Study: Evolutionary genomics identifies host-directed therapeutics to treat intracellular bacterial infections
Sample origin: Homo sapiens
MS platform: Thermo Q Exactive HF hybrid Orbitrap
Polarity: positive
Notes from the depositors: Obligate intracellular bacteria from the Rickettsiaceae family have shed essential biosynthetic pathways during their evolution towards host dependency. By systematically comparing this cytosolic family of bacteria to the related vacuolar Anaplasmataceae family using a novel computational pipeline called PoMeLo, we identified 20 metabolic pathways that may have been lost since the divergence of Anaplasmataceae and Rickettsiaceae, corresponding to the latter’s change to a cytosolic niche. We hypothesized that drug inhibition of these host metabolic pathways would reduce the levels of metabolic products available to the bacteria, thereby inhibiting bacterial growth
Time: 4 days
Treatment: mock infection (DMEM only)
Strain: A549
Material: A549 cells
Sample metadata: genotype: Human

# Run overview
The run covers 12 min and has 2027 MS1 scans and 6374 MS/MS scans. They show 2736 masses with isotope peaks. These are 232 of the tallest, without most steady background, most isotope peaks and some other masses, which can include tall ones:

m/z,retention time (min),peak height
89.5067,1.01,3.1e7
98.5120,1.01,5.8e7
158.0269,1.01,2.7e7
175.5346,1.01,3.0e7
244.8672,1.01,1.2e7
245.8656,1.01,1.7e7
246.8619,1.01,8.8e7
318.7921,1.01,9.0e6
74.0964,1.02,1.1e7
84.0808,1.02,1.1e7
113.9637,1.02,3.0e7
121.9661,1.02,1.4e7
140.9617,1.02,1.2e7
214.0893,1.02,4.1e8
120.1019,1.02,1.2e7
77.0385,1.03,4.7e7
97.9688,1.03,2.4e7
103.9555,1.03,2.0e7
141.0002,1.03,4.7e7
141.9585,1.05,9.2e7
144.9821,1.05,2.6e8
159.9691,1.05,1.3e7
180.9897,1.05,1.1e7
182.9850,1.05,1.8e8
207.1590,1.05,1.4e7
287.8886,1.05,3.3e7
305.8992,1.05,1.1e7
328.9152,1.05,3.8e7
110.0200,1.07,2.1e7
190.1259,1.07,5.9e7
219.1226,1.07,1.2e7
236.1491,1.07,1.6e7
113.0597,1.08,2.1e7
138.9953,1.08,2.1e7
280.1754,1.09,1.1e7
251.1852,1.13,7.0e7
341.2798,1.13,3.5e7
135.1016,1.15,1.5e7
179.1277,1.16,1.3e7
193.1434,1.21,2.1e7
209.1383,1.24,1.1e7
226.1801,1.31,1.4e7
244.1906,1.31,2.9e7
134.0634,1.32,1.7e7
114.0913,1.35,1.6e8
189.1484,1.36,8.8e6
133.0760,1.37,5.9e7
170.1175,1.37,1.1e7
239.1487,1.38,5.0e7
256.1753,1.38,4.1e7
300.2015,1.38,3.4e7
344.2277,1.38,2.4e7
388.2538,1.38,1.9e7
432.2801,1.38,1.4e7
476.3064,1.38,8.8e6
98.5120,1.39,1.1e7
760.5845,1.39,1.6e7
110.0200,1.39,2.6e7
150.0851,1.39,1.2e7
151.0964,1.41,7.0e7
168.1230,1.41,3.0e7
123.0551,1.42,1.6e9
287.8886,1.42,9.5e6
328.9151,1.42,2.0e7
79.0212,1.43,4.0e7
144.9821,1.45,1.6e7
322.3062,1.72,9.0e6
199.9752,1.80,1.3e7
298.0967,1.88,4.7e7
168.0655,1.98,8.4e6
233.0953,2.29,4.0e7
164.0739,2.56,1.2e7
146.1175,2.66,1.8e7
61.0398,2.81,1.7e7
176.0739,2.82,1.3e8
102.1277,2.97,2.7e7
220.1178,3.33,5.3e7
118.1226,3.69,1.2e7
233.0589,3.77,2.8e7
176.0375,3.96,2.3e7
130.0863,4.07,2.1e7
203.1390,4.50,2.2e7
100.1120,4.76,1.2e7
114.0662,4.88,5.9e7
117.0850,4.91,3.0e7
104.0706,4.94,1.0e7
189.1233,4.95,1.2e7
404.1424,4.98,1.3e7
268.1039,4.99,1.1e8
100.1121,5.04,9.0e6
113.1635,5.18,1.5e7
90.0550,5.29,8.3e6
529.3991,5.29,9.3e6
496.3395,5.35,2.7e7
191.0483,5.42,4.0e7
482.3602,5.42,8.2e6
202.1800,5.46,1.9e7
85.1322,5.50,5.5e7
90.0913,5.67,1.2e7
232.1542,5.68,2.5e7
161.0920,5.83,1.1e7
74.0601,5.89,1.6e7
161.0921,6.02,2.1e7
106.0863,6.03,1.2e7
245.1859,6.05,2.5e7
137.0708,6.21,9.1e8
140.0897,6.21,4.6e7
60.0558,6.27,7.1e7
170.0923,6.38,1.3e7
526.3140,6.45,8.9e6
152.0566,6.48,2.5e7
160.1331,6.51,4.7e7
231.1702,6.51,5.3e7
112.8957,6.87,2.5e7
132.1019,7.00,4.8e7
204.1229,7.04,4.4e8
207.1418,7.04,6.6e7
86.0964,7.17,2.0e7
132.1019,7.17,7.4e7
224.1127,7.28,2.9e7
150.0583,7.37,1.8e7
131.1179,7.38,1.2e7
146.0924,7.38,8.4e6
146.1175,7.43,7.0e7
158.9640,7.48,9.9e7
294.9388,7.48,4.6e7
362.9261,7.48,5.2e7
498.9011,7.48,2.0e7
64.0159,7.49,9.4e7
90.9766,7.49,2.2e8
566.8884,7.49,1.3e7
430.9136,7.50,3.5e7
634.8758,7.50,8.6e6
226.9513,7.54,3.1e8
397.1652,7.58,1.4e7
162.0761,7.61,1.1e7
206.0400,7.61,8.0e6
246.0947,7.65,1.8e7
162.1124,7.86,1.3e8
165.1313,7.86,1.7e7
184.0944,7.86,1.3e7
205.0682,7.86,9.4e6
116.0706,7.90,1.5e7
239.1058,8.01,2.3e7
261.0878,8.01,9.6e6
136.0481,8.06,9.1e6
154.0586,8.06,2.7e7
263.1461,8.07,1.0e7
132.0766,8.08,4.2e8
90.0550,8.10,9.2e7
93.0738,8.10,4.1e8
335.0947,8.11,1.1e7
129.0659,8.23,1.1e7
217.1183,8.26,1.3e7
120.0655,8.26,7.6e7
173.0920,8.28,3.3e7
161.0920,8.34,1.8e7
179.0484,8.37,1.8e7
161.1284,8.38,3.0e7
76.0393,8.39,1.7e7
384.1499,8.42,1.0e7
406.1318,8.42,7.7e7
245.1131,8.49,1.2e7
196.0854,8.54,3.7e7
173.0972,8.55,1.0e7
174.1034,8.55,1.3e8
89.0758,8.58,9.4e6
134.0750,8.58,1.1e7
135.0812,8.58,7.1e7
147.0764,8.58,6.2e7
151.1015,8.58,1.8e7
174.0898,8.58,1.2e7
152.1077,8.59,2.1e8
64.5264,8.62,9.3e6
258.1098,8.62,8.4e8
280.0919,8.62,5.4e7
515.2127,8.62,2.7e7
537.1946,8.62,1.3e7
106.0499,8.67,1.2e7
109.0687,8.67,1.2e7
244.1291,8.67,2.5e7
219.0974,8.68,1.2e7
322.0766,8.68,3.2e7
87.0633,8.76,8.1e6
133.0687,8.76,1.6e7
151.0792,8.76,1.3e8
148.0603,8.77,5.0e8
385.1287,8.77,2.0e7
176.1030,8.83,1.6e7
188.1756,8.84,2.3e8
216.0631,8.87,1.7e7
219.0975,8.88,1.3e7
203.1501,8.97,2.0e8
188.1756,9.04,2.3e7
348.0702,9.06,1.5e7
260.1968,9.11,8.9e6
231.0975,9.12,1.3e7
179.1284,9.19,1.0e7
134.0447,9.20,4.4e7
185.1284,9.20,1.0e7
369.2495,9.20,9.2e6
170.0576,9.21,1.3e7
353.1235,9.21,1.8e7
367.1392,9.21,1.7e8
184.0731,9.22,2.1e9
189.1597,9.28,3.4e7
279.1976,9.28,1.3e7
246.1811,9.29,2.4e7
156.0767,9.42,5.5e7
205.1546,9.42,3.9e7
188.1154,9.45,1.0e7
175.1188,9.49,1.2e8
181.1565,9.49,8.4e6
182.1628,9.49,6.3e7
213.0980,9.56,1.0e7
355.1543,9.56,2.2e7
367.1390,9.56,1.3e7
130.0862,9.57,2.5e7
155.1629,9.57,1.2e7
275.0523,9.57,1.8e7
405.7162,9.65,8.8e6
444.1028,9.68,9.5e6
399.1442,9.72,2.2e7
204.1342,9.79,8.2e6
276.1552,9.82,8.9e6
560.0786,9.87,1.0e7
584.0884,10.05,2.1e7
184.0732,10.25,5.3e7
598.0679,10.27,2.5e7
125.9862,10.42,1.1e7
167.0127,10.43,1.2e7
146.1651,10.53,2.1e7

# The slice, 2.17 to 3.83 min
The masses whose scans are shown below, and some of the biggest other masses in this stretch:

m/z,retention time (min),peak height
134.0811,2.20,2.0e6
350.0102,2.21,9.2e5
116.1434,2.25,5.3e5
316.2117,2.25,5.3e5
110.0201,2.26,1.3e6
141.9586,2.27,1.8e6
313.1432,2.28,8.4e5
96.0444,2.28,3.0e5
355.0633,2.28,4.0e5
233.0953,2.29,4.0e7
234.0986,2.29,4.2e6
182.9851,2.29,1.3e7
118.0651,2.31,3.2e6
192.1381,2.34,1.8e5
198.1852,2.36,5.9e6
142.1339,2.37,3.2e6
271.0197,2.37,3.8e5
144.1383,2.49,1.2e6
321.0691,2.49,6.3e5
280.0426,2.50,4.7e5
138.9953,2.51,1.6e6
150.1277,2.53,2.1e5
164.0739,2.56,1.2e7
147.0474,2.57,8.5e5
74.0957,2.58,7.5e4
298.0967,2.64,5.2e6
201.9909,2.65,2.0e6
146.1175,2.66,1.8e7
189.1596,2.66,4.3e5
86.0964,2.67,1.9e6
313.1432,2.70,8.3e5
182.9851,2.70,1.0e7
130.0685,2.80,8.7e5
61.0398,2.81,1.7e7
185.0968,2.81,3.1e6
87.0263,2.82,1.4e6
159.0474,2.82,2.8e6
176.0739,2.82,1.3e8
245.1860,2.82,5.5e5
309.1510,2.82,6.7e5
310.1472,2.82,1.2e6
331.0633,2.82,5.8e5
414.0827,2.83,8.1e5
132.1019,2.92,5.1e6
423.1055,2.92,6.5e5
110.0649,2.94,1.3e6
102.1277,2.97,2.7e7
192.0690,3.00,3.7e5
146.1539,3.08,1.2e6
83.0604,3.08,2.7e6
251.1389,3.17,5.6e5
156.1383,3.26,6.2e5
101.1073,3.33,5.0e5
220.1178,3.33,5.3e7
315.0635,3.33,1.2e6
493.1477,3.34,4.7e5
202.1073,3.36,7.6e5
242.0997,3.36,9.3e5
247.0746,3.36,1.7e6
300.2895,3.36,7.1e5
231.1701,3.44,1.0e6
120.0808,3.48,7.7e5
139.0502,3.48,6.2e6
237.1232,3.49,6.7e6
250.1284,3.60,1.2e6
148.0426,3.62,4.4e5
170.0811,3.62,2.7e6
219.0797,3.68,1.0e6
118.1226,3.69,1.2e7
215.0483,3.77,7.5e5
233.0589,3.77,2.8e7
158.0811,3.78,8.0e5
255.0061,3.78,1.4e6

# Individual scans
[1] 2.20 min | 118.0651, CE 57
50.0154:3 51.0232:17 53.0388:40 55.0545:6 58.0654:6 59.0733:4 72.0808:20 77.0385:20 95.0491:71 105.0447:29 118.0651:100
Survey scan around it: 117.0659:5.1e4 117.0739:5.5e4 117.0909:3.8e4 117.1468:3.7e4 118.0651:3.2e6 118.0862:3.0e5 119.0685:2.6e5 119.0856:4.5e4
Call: Ion formula C8H8N+; adduct and structure open.

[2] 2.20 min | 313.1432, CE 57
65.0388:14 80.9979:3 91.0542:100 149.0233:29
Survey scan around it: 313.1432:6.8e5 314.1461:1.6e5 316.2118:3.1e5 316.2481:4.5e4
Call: [M+H]+ of C19H20O4; probably Benzyl butyl phthalate, CCCCOC(=O)c1ccccc1C(=O)OCc1ccccc1 or a near isomer.
Peaks:
65.0388 C5H5+
91.0542 C7H7+
149.0233 C8H5O3+

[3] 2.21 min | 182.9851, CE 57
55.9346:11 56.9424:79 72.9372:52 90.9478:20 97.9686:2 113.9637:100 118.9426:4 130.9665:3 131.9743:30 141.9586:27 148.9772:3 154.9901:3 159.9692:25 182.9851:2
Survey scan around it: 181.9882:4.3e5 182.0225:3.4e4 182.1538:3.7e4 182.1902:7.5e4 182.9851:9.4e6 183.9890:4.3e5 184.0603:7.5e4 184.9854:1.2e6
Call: Likely inorganic or metal-containing ion.

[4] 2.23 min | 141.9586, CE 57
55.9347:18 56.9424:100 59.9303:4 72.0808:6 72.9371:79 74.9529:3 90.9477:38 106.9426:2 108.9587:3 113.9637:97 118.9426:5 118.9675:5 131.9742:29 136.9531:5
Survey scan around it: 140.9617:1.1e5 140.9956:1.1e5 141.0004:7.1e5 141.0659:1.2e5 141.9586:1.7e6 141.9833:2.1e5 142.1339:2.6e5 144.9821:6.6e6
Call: Likely inorganic or metal-containing ion.

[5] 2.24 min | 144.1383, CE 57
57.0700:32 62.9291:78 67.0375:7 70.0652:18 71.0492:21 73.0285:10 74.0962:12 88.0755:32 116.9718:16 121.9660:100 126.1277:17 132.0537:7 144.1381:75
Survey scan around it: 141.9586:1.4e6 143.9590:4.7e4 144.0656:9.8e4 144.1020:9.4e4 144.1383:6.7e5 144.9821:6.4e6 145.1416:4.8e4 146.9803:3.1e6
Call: Likely formula C8H17NO ([M+H]+, ion C8H18NO+).

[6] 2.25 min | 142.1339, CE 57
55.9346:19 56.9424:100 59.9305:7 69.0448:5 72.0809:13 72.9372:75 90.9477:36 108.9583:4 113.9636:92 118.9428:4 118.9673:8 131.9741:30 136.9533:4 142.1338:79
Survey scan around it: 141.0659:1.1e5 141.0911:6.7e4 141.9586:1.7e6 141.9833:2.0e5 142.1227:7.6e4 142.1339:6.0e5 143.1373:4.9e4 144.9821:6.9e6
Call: Likely inorganic or metal-containing ion. The spectrum may be mixed.

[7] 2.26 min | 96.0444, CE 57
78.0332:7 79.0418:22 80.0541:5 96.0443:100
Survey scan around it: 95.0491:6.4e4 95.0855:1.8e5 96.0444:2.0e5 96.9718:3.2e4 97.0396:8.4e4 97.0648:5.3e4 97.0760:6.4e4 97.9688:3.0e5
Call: Ion formula C5H6NO+; adduct and structure open. May be an in-source fragment.
Peaks:
78.0332 C5H4N+ loss of H2O
79.0418 C5H5N+•
96.0443 C5H6NO+ (precursor)

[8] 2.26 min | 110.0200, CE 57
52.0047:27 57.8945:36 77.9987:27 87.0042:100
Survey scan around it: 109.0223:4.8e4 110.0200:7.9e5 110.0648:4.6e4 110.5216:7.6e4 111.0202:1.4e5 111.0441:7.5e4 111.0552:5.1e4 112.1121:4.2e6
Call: Likely inorganic or metal-containing ion. This scan alone may not settle the call.

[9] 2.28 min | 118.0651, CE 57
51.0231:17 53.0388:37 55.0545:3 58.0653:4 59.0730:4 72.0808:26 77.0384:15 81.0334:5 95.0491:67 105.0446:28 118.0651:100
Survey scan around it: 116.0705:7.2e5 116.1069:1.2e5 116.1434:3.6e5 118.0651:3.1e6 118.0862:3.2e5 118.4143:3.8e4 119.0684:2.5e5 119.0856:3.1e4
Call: Ion formula C8H8N+; adduct and structure open.

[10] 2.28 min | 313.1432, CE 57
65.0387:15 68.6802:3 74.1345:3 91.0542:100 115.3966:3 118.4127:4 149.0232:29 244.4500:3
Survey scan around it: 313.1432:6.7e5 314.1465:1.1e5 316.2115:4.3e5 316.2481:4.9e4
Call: [M+H]+ of C19H20O4; probably Benzyl butyl phthalate, CCCCOC(=O)c1ccccc1C(=O)OCc1ccccc1 or a near isomer.
Peaks:
65.0387 C5H5+
91.0542 C7H7+
149.0232 C8H5O3+

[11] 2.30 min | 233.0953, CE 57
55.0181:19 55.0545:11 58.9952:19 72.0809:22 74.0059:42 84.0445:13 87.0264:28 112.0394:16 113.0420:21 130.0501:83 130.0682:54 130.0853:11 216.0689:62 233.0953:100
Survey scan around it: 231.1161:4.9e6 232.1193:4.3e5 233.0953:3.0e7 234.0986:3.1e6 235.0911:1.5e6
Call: Likely formula C9H16N2O3S ([M+H]+, ion C9H17N2O3S+).
Peaks:
55.0181 C3H3O+
55.0545 C4H7+
58.9952 C2H3S+
72.0809 C4H10N+
74.0059 C2H4NS+
84.0445 C4H6NO+
87.0264 C4H7S+
112.0394 C5H6NO2+
113.0420 C6H9S+
130.0501 C5H8NO3+
130.0682 C6H12NS+
130.0853 C6H12NO2+
216.0689 C9H14NO3S+ loss of NH3
233.0953 C9H17N2O3S+ (precursor)

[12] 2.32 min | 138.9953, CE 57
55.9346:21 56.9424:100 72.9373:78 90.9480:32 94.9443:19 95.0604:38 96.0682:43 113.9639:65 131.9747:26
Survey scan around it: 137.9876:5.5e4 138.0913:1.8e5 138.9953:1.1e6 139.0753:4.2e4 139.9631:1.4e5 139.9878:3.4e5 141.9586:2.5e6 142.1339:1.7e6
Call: Likely inorganic or metal-containing ion.

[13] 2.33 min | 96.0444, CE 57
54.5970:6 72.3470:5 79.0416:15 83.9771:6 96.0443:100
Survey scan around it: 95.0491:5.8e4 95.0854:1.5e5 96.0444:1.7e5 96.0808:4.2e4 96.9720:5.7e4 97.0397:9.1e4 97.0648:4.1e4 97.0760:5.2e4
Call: Ion formula C5H6NO+; adduct and structure open. This scan alone may not settle the call.

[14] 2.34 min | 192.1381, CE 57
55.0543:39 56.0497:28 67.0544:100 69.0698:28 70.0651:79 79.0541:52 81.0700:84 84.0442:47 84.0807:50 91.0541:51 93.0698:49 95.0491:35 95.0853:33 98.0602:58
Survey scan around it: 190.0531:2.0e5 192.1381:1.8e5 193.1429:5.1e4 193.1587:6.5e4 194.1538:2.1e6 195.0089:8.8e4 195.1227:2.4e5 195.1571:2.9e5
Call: Ion formula C12H18NO+; adduct and structure open.
Peaks:
55.0543 C4H7+
56.0497 C3H6N+
67.0544 C5H7+
69.0698 C5H9+
70.0651 C4H8N+
79.0541 C6H7+
81.0700 C6H9+
84.0442 C4H6NO+
84.0807 C5H10N+
91.0541 C7H7+
93.0698 C7H9+ loss of C5H9NO
95.0491 C6H7O+ loss of C6H11N
95.0853 C7H11+ loss of C5H7NO
98.0602 C5H8NO+ loss of C7H10

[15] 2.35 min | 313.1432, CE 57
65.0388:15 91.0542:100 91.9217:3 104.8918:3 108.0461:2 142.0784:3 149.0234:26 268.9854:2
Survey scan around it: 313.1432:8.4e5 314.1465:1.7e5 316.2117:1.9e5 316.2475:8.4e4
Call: [M+H]+ of C19H20O4; probably Benzyl butyl phthalate, CCCCOC(=O)c1ccccc1C(=O)OCc1ccccc1 or a near isomer. Class: Benzene and substituted derivatives.
Peaks:
65.0388 C5H5+
91.0542 C7H7+
149.0234 C8H5O3+

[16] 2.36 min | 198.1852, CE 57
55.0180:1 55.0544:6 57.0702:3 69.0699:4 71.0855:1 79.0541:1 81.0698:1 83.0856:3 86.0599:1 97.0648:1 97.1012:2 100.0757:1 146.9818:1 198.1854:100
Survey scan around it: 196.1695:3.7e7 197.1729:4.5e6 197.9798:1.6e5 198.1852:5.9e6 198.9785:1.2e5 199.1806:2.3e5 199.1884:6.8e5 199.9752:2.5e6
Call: Ion formula C12H24NO+; adduct and structure open.
Peaks:
55.0180 C3H3O+
55.0544 C4H7+
57.0702 C4H9+
69.0699 C5H9+
71.0855 C5H11+
79.0541 C6H7+
81.0698 C6H9+
83.0856 C6H11+
86.0599 C4H8NO+
97.0648 C6H9O+
97.1012 C7H13+
100.0757 C5H10NO+ loss of C7H14
198.1854 C12H24NO+ (precursor)
Chance of each structure:
Azacyclotridecan-2-one, O=C1CCCCCCCCCCCN1 as [M+H]+ (45%)
5-aminododecanoic acid, CCCCCCCC(N)CCCC(=O)O as [M+H-H2O]+ (3%)
none of these (52%)

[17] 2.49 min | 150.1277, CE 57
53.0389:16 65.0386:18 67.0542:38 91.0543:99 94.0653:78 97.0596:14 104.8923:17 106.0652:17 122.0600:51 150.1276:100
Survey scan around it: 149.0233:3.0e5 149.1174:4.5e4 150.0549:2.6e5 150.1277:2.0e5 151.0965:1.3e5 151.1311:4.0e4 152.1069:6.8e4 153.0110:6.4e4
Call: Ion formula C10H16N+; adduct and structure open.
Peaks:
53.0389 C4H5+ loss of C6H11N
65.0386 C5H5+ loss of C5H11N
67.0542 C5H7+ loss of C5H9N
91.0543 C7H7+ loss of C3H9N
94.0653 C6H8N+ loss of C4H8
106.0652 C7H8N+ loss of C3H8
150.1276 C10H16N+ (precursor)

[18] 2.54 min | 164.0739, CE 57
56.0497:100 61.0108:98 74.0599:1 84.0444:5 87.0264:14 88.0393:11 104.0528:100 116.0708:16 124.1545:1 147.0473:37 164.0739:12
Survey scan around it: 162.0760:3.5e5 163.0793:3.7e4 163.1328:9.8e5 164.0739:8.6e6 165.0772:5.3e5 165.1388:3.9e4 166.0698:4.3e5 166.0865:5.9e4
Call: C6H13NO2S, seen as [M+H]+. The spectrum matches Methionine methyl ester, COC(=O)C(N)CCSC (MSI level 2).
Peaks:
56.0497 C3H6N+
61.0108 C2H5S+
84.0444 C4H6NO+
87.0264 C4H7S+ loss of C2H7NO2
88.0393 C3H6NO2+ loss of C3H8S
104.0528 C4H10NS+ loss of C2H4O2
116.0708 C5H10NO2+ loss of CH4S
147.0473 C6H11O2S+ loss of NH3
164.0739 C6H14NO2S+ (precursor)

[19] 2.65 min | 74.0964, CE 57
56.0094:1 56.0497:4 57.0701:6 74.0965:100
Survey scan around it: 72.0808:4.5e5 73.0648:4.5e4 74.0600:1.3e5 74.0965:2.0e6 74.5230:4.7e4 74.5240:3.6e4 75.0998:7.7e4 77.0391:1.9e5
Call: Ion formula C4H12N+; adduct and structure open. May be an in-source fragment.
Peaks:
57.0701 C4H9+ loss of NH3
74.0965 C4H12N+ (precursor)

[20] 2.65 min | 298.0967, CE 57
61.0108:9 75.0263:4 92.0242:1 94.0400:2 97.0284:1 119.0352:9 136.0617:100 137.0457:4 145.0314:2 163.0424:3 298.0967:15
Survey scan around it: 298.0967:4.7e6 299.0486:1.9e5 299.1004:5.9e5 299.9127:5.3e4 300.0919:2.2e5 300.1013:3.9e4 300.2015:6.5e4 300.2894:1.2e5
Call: [M+H]+ of 5'-methylthioadenosine (C11H15N5O3S); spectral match. CSCC1OC(n2cnc3c(N)ncnc32)C(O)C1O.
Peaks:
61.0108 C2H5S+
75.0263 C3H7S+
94.0400 C4H4N3+
97.0284 C5H5O2+
119.0352 C5H3N4+
136.0617 C5H6N5+ protonated adenine
137.0457 C5H5N4O+
298.0967 C11H16N5O3S+ (precursor)

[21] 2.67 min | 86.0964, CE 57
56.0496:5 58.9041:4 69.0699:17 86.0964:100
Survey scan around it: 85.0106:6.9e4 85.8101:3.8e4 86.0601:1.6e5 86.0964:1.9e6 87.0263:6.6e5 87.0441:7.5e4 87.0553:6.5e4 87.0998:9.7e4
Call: Likely formula C5H11N ([M+H]+, ion C5H12N+).
Peaks:
56.0496 C3H6N+ loss of C2H6
69.0699 C5H9+ loss of NH3
86.0964 C5H12N+ (precursor)
Chance of each structure for C5H11N [M+H]+:
Piperidine, C1CCNCC1 (14%)
3-methylbut-3-en-2-amine, C=C(C)C(C)N (5%)
pentan-1-imine, CCCCC=N (3%)
none of these (78%)

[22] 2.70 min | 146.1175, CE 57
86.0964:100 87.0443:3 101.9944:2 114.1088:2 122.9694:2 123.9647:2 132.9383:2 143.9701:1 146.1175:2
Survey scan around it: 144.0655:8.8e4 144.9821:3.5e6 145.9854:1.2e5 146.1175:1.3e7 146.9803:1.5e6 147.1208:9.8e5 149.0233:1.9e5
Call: Ion formula C7H16NO2+; adduct and structure open.
Peaks:
86.0964 C5H12N+ loss of C2H4O2
146.1175 C7H16NO2+ (precursor)

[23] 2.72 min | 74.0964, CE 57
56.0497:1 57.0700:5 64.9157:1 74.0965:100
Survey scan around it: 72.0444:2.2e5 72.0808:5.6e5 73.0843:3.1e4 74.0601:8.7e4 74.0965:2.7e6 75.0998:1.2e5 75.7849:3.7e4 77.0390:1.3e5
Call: Ion formula C4H12N+; adduct and structure open.
Peaks:
57.0700 C4H9+ loss of NH3
74.0965 C4H12N+ (precursor)

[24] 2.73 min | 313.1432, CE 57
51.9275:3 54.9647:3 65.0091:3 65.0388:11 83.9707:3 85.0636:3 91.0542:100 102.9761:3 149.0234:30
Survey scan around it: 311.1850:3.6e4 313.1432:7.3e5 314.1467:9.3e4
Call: [M+H]+ of C19H20O4; probably Benzyl butyl phthalate, CCCCOC(=O)c1ccccc1C(=O)OCc1ccccc1 or a near isomer. Class: Benzene and substituted derivatives.
Peaks:
65.0388 C5H5+
91.0542 C7H7+
149.0234 C8H5O3+

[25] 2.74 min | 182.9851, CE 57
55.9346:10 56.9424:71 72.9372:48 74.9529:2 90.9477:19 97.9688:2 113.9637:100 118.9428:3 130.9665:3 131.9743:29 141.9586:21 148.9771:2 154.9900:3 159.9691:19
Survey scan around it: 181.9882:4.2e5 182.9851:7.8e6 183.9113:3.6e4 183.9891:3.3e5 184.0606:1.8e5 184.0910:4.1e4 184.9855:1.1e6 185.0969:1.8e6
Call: Likely inorganic or metal-containing ion.

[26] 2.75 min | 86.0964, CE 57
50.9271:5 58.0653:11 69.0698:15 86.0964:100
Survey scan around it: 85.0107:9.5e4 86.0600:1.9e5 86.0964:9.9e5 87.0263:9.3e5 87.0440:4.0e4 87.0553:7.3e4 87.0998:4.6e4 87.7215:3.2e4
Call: Likely formula C5H11N ([M+H]+, ion C5H12N+).
Peaks:
58.0653 C3H8N+ loss of C2H4
69.0698 C5H9+ loss of NH3
86.0964 C5H12N+ (precursor)
Chance of each structure for C5H11N [M+H]+:
2-ethyl-3-methylaziridine, CCC1NC1C (17%)
Piperidine, C1CCNCC1 (14%)
3-methylbut-3-en-2-amine, C=C(C)C(C)N (13%)
none of these (56%)

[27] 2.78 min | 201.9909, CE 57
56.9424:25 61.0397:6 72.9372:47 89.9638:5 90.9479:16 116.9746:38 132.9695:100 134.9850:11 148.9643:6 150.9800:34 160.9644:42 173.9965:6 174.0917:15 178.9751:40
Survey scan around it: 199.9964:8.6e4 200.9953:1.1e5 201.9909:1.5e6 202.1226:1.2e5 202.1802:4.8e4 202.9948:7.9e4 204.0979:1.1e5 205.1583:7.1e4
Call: Likely inorganic or metal-containing ion.

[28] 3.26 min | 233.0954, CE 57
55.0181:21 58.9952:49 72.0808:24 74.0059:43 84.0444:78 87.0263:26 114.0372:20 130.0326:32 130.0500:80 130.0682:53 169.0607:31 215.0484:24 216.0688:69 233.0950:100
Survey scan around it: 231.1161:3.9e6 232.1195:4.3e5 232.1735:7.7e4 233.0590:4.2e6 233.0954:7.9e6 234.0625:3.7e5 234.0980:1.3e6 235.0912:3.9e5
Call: Likely formula C9H16N2O3S ([M+H]+, ion C9H17N2O3S+). Class: Carboxylic acids and derivatives.
Peaks:
55.0181 C3H3O+
58.9952 C2H3S+
72.0808 C4H10N+
74.0059 C2H4NS+
84.0444 C4H6NO+
87.0263 C4H7S+
114.0372 C5H8NS+
130.0326 C5H8NOS+
130.0500 C5H8NO3+
130.0682 C6H12NS+
169.0607 C7H9N2O3+
216.0688 C9H14NO3S+ loss of NH3
233.0950 C9H17N2O3S+ (precursor)

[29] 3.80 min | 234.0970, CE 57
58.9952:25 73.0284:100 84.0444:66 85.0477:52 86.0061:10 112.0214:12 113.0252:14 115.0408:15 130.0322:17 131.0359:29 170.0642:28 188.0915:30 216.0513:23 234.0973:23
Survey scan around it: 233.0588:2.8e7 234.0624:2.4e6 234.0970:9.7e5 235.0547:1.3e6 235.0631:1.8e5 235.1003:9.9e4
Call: Ion formula probably C9H16NO6+. The spectrum may be mixed.
Peaks:
73.0284 C3H5O2+
84.0444 C4H6NO+
115.0408 C8H5N+•
131.0359 C8H5NO+•
188.0915 C8H14NO4+ loss of CH2O2
234.0973 C9H16NO6+ (precursor)

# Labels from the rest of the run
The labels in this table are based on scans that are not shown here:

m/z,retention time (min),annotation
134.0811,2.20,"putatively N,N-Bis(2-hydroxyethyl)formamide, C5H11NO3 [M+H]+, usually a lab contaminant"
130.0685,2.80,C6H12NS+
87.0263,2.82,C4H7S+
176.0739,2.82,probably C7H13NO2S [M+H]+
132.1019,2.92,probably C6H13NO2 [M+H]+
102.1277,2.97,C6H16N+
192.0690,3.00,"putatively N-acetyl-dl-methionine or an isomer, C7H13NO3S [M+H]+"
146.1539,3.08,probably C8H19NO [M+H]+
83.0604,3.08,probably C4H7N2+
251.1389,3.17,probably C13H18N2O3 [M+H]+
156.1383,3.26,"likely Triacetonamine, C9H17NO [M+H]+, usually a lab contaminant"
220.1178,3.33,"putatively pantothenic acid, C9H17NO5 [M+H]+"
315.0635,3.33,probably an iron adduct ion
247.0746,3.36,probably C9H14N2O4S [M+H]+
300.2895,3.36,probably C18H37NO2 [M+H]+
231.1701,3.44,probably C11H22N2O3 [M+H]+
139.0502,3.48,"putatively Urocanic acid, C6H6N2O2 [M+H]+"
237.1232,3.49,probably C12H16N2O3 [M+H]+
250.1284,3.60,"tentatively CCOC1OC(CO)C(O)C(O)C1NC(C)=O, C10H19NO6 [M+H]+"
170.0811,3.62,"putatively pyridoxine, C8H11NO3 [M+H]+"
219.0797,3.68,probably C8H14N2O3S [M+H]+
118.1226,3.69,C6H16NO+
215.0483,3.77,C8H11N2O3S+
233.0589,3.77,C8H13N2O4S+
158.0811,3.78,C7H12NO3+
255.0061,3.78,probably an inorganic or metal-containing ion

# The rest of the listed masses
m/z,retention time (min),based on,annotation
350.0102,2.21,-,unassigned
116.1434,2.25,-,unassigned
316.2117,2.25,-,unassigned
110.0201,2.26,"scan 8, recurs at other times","probably an inorganic or metal-containing ion (perhaps background, or a peak's tail)"
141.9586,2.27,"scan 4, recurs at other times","probably an inorganic or metal-containing ion (perhaps background, or a peak's tail)"
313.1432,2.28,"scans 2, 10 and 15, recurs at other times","likely Benzyl butyl phthalate or an isomer, C19H20O4 [M+H]+, usually a lab contaminant (perhaps background, or a peak's tail)"
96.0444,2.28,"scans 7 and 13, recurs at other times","C5H6NO+ (perhaps background, or a peak's tail)"
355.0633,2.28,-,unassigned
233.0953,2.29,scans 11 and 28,probably C9H16N2O3S [M+H]+
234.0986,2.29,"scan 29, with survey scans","probably an isotope peak of 233.0953, and not the ion that its scan alone suggests"
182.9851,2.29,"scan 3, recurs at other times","probably an inorganic or metal-containing ion (perhaps background, or a peak's tail)"
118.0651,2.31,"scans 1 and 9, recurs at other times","probably C8H8N+ (perhaps background, or a peak's tail)"
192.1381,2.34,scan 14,C12H18NO+
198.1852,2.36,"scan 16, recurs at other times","C12H24NO+ (perhaps background, or a peak's tail)"
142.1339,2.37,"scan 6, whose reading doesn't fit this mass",unassigned
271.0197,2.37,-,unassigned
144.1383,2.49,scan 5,probably C8H17NO [M+H]+
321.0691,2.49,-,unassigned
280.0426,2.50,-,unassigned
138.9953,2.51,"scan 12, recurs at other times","probably an inorganic or metal-containing ion (perhaps background, or a peak's tail)"
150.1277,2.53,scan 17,C10H16N+
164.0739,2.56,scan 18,"putatively Methionine methyl ester, C6H13NO2S [M+H]+"
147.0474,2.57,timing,probably [M+H-NH3]+ of the molecule that gives 164.0739 (putatively Methionine methyl ester)
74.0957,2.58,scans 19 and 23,C4H12N+
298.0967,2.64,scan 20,"putatively 5'-methylthioadenosine, C11H15N5O3S [M+H]+"
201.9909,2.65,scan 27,probably an inorganic or metal-containing ion
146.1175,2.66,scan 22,C7H16NO2+
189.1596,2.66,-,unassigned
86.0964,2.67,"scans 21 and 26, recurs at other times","probably C5H11N [M+H]+ (perhaps background, or a peak's tail)"
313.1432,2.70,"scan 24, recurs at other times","likely Benzyl butyl phthalate or an isomer, C19H20O4 [M+H]+, usually a lab contaminant (perhaps background, or a peak's tail)"
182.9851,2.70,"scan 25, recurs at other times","probably an inorganic or metal-containing ion (perhaps background, or a peak's tail)"
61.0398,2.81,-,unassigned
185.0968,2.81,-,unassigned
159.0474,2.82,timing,probably [M+H-NH3]+ of the molecule that gives 176.0739 (C7H13NO2S)
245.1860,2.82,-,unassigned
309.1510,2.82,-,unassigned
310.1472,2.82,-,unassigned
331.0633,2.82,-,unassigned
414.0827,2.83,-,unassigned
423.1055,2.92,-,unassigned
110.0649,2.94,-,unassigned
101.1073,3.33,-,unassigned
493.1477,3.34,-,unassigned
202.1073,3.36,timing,probably [M+H-H2O]+ of the molecule that gives 220.1178 (putatively pantothenic acid)
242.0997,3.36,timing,probably [M+Na]+ of the molecule that gives 220.1178 (putatively pantothenic acid)
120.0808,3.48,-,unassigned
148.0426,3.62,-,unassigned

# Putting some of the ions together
- At 2.56 min, 2 masses probably come from one molecule, putatively Methionine methyl ester (C6H13NO2S): 164.0739 [M+H]+ and 147.0474 [M+H-NH3]+.
- At 2.82 min, 2 masses probably come from one molecule, C7H13NO2S: 176.0739 [M+H]+ and 159.0474 [M+H-NH3]+.
- At 3.33 min, 3 masses probably come from one molecule, putatively pantothenic acid (C9H17NO5): 220.1178 [M+H]+, 242.0997 [M+Na]+ and 202.1073 [M+H-H2O]+.